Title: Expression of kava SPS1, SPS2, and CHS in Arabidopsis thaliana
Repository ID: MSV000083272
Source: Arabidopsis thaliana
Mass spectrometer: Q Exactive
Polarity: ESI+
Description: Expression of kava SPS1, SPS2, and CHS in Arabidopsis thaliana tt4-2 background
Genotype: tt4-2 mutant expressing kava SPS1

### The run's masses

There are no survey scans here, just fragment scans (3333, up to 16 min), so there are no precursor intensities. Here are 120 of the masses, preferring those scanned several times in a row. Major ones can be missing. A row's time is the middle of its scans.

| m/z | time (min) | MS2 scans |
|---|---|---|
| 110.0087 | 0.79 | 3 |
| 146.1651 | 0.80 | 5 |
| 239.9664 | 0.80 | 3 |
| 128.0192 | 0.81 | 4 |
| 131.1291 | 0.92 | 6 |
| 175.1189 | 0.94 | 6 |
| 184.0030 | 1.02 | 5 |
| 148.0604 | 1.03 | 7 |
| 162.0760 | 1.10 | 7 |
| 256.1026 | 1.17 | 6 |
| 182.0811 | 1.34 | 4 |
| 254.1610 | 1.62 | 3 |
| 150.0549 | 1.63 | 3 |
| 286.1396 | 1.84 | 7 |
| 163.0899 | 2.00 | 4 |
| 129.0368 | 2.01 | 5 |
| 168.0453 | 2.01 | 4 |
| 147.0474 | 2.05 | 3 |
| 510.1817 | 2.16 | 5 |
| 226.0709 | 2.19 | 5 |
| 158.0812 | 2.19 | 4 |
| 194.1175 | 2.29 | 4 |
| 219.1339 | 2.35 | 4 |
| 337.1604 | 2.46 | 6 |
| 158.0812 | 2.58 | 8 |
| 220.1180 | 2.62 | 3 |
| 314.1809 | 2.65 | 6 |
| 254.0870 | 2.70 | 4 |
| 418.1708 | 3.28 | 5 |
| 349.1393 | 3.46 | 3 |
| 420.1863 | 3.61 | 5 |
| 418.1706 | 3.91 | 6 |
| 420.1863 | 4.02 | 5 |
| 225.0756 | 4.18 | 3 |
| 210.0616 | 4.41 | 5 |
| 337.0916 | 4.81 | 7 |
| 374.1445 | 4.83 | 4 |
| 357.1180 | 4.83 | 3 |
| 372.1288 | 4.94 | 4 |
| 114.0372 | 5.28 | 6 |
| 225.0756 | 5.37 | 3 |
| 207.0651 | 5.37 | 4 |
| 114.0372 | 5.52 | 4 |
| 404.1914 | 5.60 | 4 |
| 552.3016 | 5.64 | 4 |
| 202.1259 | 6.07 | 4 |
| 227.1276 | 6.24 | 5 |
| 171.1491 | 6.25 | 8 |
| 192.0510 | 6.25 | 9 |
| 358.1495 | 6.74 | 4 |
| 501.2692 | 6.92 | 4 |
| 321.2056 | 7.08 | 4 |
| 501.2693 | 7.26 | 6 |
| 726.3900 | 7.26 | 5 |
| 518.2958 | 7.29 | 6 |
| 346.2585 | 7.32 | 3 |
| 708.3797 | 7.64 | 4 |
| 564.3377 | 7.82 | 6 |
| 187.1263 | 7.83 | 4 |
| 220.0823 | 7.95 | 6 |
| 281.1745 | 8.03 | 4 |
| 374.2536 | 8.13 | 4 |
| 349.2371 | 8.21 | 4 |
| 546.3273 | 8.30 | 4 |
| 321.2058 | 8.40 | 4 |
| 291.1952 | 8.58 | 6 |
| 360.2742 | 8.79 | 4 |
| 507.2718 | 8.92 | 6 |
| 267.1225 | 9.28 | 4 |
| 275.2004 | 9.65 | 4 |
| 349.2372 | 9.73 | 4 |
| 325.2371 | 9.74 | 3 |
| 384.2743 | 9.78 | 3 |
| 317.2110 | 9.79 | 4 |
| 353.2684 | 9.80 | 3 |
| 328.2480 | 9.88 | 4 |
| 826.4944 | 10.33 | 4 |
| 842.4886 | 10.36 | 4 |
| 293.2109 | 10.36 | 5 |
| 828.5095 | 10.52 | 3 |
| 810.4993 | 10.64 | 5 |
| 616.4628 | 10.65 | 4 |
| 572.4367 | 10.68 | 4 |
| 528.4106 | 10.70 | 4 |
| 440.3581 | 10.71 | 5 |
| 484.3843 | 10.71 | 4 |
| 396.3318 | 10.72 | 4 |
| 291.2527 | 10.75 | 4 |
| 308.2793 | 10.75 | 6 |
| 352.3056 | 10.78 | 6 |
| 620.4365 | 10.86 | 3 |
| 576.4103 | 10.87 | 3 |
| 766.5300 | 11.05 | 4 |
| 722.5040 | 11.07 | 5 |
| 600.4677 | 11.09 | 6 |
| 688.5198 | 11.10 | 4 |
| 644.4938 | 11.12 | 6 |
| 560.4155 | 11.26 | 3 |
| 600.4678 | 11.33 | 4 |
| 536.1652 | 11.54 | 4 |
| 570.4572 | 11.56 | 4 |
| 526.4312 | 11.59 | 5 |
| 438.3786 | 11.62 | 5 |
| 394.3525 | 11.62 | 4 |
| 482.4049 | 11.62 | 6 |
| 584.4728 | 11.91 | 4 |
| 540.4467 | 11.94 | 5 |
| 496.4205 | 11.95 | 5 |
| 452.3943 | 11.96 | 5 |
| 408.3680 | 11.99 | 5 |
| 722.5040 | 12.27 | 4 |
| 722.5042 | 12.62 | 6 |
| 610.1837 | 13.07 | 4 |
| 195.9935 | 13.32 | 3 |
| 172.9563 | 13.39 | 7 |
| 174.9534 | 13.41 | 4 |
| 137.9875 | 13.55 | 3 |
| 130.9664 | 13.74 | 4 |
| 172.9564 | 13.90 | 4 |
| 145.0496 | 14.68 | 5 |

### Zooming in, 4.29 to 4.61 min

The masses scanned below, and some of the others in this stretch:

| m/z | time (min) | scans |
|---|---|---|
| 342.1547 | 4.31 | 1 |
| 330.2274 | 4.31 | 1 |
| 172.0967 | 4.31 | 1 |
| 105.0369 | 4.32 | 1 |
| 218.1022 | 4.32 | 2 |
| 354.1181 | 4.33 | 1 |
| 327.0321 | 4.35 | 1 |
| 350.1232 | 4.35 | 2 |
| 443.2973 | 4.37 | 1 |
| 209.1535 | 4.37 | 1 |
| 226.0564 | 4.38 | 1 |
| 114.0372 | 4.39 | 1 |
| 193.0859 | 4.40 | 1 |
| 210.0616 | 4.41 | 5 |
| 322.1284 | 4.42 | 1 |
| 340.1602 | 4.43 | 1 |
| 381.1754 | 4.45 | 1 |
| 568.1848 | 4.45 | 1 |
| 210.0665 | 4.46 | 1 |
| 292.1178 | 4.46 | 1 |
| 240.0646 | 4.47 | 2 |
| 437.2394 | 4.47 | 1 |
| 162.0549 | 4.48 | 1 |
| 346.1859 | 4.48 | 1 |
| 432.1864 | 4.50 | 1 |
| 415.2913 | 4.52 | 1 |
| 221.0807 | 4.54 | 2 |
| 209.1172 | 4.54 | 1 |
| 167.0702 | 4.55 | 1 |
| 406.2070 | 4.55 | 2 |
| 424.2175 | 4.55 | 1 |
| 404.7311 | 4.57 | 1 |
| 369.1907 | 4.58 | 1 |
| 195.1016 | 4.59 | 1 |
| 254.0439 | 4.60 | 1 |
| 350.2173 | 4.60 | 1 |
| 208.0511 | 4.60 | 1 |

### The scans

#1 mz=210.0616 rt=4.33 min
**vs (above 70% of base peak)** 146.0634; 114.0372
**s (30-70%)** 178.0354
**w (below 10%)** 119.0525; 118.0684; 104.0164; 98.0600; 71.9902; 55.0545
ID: Ion C7H16NO2S2+, likely [M+H]+ of C7H15NO2S2; structure open. (p = 0.95).
Peaks: 178.0354 C6H12NOS2+ loss of CH4O; 146.0634 C6H12NOS+ loss of CH4OS; 119.0525 C5H11OS+ loss of C2H5NOS; 114.0372 C5H8NS+

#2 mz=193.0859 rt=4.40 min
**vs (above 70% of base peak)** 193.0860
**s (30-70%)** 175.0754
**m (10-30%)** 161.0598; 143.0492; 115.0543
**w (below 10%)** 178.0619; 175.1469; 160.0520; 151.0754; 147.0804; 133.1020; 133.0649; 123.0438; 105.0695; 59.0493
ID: Ion formula C11H13O3+; adduct and structure open. (p = 1.00). Class: Cinnamic acids and derivatives.
Peaks: 193.0860 C11H13O3+ (precursor); 175.0754 C11H11O2+ loss of H2O; 161.0598 C10H9O2+ loss of CH4O; 151.0754 C9H11O2+ loss of C2H2O; 147.0804 C10H11O+ loss of CH2O2; 143.0492 C10H7O+; 133.0649 C9H9O+ loss of C2H4O2; 115.0543 C9H7+ loss of C2H6O3

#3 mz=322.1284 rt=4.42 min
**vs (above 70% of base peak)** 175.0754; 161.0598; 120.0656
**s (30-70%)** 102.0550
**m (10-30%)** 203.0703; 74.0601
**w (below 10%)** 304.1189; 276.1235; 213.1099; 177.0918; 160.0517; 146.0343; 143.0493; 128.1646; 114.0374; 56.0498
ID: Ion C16H20NO6+, likely [M+H]+ of C16H19NO6; structure open. (p = 0.79).
Peaks: 276.1235 C15H18NO4+ loss of CH2O2; 203.0703 C12H11O3+ loss of C4H9NO3; 175.0754 C11H11O2+ loss of C5H9NO4; 161.0598 C10H9O2+ loss of C6H11NO4; 120.0656 C4H10NO3+; 102.0550 C4H8NO2+; 74.0601 C3H8NO+; 56.0498 C3H6N+

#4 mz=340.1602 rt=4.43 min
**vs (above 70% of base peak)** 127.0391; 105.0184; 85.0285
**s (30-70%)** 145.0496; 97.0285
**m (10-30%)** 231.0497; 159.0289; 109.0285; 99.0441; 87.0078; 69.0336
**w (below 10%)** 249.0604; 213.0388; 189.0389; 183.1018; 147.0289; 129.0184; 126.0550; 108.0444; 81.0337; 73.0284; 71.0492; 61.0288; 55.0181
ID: Ion C13H26NO9+, likely [M+NH4]+ of C13H22O9; structure open. (p = 0.99).
Chance of each structure for C13H22O9 [M+NH4]+: CCCCOC1OC(COC(=O)CC(=O)O)C(O)C(O)C1O (in silico) (0.11); CC(C)COC1OC(COC(=O)CC(=O)O)C(O)C(O)C1O (in silico) (0.03); other (0.86)
Peaks: 159.0289 C6H7O5+; 145.0496 C6H9O4+ loss of C7H17NO5; 127.0391 C6H7O3+; 109.0285 C6H5O2+; 105.0184 C3H5O4+; 99.0441 C5H7O2+; 97.0285 C5H5O2+; 87.0078 C3H3O3+; 85.0285 C4H5O2+; 81.0337 C5H5O+; 73.0284 C3H5O2+; 69.0336 C4H5O+

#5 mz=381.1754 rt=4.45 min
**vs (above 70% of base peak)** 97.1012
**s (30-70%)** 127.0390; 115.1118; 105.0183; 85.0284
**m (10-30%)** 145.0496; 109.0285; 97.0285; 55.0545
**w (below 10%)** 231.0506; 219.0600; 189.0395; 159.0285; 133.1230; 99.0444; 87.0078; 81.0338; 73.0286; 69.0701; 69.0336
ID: Ion C16H29O10+, likely [M+H]+ of C16H28O10; structure open. (p = 0.99).
Peaks: 159.0285 C6H7O5+; 145.0496 C6H9O4+; 127.0390 C6H7O3+; 115.1118 C7H15O+; 109.0285 C6H5O2+; 105.0183 C3H5O4+; 99.0444 C5H7O2+; 97.1012 C7H13+; 97.0285 C5H5O2+; 87.0078 C3H3O3+; 85.0284 C4H5O2+; 69.0336 C4H5O+; 55.0545 C4H7+

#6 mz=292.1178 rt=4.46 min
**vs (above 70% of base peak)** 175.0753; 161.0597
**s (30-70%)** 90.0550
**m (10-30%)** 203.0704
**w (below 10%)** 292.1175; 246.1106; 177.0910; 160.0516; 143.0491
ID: Ion formula C15H18NO5+; adduct and structure open. (p = 0.98).
Chance of each structure for C15H17NO5 [M+H]+: COc1cc(C=CC=CC(=O)NC(C)C(=O)O)ccc1O (in silico) (0.20); COc1cc2occc2cc1CCC(=O)NC(C)C(=O)O (in silico) (0.03); other (0.77)
Peaks: 292.1175 C15H18NO5+ (precursor); 203.0704 C12H11O3+ loss of C3H7NO2; 177.0910 C11H13O2+ loss of C4H5NO3; 175.0753 C11H11O2+ loss of C4H7NO3; 161.0597 C10H9O2+ loss of C5H9NO3; 143.0491 C10H7O+ loss of C5H11NO4; 90.0550 C3H8NO2+

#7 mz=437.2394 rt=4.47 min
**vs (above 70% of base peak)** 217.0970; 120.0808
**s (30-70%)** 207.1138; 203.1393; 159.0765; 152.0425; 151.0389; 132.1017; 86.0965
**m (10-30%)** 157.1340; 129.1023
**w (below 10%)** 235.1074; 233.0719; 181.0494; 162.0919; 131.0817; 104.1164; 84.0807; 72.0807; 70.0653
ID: Ion C21H33N4O6+, likely [M+H]+ of C21H32N4O6; structure open. (p = 0.98).
Peaks: 235.1074 C12H15N2O3+; 233.0719 C15H9N2O+; 217.0970 C12H13N2O2+; 207.1138 C11H15N2O2+; 203.1393 C9H19N2O3+; 181.0494 C9H9O4+; 162.0919 C10H12NO+; 159.0765 C6H11N2O3+; 157.1340 C8H17N2O+; 151.0389 C8H7O3+; 132.1017 C6H14NO2+; 131.0817 C5H11N2O2+; 129.1023 C6H13N2O+; 120.0808 C8H10N+; 86.0965 C5H12N+; 84.0807 C5H10N+; 72.0807 C4H10N+; 70.0653 C4H8N+

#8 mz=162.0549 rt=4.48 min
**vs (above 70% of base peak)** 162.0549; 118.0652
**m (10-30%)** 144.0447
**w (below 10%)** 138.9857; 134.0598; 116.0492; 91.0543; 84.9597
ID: [M+H]+ of Indole-3-carboxylic acid (C9H7NO2); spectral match. O=C(O)c1c[nH]c2ccccc12.
Peaks: 162.0549 C9H8NO2+ (precursor); 144.0447 C9H6NO+ loss of H2O; 134.0598 C8H8NO+ loss of CO; 118.0652 C8H8N+ loss of CO2; 116.0492 C8H6N+ loss of CH2O2; 91.0543 C7H7+ loss of C2HNO2

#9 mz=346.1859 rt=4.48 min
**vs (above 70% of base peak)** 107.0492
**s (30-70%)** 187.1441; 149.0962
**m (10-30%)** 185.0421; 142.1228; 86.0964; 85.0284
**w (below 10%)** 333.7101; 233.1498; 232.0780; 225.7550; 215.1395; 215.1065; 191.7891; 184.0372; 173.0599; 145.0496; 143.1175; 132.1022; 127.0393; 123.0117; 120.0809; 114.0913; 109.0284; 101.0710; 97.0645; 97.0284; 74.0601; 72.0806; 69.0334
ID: Ion formula C16H28NO7+; adduct and structure open. (p = 1.00).
Peaks: 149.0962 C10H13O+ loss of C6H15NO6; 145.0496 C6H9O4+; 127.0393 C6H7O3+; 107.0492 C7H7O+; 85.0284 C4H5O2+

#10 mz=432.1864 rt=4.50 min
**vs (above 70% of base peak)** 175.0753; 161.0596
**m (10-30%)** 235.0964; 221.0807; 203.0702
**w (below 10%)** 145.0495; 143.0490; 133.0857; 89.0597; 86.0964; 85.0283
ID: Ion C19H30NO10+, likely [M+NH4]+ of C19H26O10; structure open. (p = 0.98).
Peaks: 235.0964 C13H15O4+ loss of C6H15NO6; 221.0807 C12H13O4+; 203.0702 C12H11O3+; 175.0753 C11H11O2+; 161.0596 C10H9O2+; 143.0490 C10H7O+

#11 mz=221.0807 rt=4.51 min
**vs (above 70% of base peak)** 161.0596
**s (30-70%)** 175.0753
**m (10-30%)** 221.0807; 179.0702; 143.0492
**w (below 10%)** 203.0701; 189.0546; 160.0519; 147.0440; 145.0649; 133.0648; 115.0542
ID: Ion formula C12H13O4+; adduct and structure open. (p = 1.00).
Chance of each structure: COc1cc(C=CC(O)CC(=O)O)ccc1O as [M+H-H2O]+ (in silico) (0.16); Feruperic acid, COc1cc(C=CC=CC(=O)O)ccc1O as [M+H]+ (0.07); other (0.77)
Peaks: 221.0807 C12H13O4+ (precursor); 189.0546 C11H9O3+ loss of CH4O; 179.0702 C10H11O3+ loss of C2H2O; 175.0753 C11H11O2+ loss of CH2O2; 161.0596 C10H9O2+ loss of C2H4O2; 147.0440 C9H7O2+ loss of C3H6O2; 143.0492 C10H7O+ loss of C2H6O3

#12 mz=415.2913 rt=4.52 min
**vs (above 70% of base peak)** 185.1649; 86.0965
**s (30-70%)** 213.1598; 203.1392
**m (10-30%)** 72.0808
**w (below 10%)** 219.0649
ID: Ion C20H39N4O5+, likely [M+H]+ of C20H38N4O5; structure open. (p = 0.99).
Peaks: 213.1598 C11H21N2O2+; 203.1392 C9H19N2O3+; 185.1649 C10H21N2O+; 86.0965 C5H12N+; 72.0808 C4H10N+

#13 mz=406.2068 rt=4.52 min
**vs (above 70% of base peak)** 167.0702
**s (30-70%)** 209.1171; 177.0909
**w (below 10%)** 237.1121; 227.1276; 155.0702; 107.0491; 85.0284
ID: Ion C18H32NO9+, likely [M+NH4]+ of C18H28O9; structure open. (p = 0.99).
Peaks: 227.1276 C12H19O4+ loss of C6H13NO5; 209.1171 C12H17O3+ loss of C6H15NO6; 177.0909 C11H13O2+; 167.0702 C9H11O3+

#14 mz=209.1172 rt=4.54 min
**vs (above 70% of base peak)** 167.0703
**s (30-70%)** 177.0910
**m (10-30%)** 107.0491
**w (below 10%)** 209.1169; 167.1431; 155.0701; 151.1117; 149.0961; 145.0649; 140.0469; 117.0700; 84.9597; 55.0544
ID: Ion formula C12H17O3+; adduct and structure open. May be an in-source fragment. (p = 1.00).
Peaks: 209.1169 C12H17O3+ (precursor); 177.0910 C11H13O2+ loss of CH4O; 167.0703 C9H11O3+ loss of C3H6; 149.0961 C10H13O+ loss of C2H4O2; 145.0649 C10H9O+; 117.0700 C9H9+ loss of C3H8O3; 107.0491 C7H7O+ loss of C5H10O2

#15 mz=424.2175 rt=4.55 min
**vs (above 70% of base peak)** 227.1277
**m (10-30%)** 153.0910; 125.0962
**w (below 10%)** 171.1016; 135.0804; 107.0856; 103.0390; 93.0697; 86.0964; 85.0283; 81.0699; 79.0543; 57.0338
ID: Ion C18H34NO10+, likely [M+NH4]+ of C18H30O10; structure open. (p = 0.98).
Peaks: 227.1277 C12H19O4+ loss of C6H15NO6; 153.0910 C9H13O2+; 135.0804 C9H11O+; 125.0962 C8H13O+; 107.0856 C8H11+; 79.0543 C6H7+; 57.0338 C3H5O+

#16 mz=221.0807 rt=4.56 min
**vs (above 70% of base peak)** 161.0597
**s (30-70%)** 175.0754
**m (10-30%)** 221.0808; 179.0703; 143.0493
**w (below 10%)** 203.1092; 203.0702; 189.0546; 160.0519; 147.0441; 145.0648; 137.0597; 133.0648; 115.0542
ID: Ion formula C12H13O4+; adduct and structure open. (p = 1.00).
Chance of each structure: COc1cc(C=CC(O)CC(=O)O)ccc1O as [M+H-H2O]+ (in silico) (0.16); Feruperic acid, COc1cc(C=CC=CC(=O)O)ccc1O as [M+H]+ (0.07); other (0.77)
Peaks: 221.0808 C12H13O4+ (precursor); 203.0702 C12H11O3+ loss of H2O; 189.0546 C11H9O3+ loss of CH4O; 179.0703 C10H11O3+ loss of C2H2O; 175.0754 C11H11O2+ loss of CH2O2; 161.0597 C10H9O2+ loss of C2H4O2; 147.0441 C9H7O2+ loss of C3H6O2; 143.0493 C10H7O+ loss of C2H6O3; 137.0597 C8H9O2+ loss of C4H4O2; 115.0542 C9H7+ loss of C3H6O4

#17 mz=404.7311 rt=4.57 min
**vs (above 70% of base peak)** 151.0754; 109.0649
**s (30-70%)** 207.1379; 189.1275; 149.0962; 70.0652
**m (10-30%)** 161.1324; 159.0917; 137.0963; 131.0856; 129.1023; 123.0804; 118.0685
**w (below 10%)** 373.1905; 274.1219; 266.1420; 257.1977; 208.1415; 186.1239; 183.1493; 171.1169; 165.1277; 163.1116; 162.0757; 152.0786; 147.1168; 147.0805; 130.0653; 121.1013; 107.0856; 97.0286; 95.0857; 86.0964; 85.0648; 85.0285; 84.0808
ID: Small ions: 171.1169 C13H15+, 161.1324 C12H17+, 159.0917 C10H11N2+, 151.0754 C9H11O2+, 149.0962 C10H13O+, 147.1168 C11H15+, 137.0963 C9H13O+, 131.0856 C10H11+, 129.1023 C6H13N2O+, 123.0804 C8H11O+, 121.1013 C9H13+, 109.0649 C7H9O+, 107.0856 C8H11+, 86.0964 C5H12N+, 85.0648 C5H9O+, 85.0285 C4H5O2+, 84.0808 C5H10N+, 70.0652 C4H8N+.

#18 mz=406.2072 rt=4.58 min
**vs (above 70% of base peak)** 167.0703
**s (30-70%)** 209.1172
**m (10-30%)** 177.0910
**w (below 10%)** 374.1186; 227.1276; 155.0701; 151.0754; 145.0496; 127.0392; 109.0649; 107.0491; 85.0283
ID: Ion C18H32NO9+, likely [M+NH4]+ of C18H28O9; structure open. (p = 0.99).
Peaks: 227.1276 C12H19O4+ loss of C6H13NO5; 209.1172 C12H17O3+ loss of C6H15NO6; 177.0910 C11H13O2+; 167.0703 C9H11O3+

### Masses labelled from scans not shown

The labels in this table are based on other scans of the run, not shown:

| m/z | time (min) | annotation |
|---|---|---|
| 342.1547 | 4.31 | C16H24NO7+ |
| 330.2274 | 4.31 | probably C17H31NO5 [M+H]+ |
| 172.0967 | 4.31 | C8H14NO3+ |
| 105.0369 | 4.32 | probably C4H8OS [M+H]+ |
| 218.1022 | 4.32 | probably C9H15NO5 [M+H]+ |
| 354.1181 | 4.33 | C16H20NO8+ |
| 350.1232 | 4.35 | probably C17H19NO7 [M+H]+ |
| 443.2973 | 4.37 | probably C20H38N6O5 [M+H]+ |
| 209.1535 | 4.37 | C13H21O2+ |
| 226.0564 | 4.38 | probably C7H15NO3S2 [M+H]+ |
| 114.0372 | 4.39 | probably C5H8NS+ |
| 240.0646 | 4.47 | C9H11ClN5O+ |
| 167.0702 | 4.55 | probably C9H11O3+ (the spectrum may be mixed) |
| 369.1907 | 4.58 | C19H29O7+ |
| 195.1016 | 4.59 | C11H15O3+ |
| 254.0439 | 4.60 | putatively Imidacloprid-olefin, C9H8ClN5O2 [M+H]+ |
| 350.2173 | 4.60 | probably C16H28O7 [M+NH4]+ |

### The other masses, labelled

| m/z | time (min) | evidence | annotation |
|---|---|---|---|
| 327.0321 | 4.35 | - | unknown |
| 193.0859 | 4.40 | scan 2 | C11H13O3+ |
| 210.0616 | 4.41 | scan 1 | probably C7H15NO2S2 [M+H]+ |
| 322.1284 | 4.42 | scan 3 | probably C16H19NO6 [M+H]+ |
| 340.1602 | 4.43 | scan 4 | probably C13H22O9 [M+NH4]+ |
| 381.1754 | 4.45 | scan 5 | probably C16H28O10 [M+H]+ |
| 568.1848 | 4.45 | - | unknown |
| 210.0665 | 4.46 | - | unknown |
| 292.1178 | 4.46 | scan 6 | C15H18NO5+ |
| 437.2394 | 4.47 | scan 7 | probably C21H32N4O6 [M+H]+ |
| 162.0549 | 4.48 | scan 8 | putatively Indole-3-carboxylic acid, C9H7NO2 [M+H]+ |
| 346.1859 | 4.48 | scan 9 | C16H28NO7+ |
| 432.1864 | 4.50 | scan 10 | probably C19H26O10 [M+NH4]+ |
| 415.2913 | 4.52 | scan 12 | probably C20H38N4O5 [M+H]+ |
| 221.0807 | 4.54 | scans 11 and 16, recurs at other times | C12H13O4+ (perhaps background, or a peak's tail) |
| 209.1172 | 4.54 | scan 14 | C12H17O3+ |
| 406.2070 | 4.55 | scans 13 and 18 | probably C18H28O9 [M+NH4]+ |
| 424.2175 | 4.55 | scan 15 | probably C18H30O10 [M+NH4]+ |
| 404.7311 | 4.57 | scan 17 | unknown |
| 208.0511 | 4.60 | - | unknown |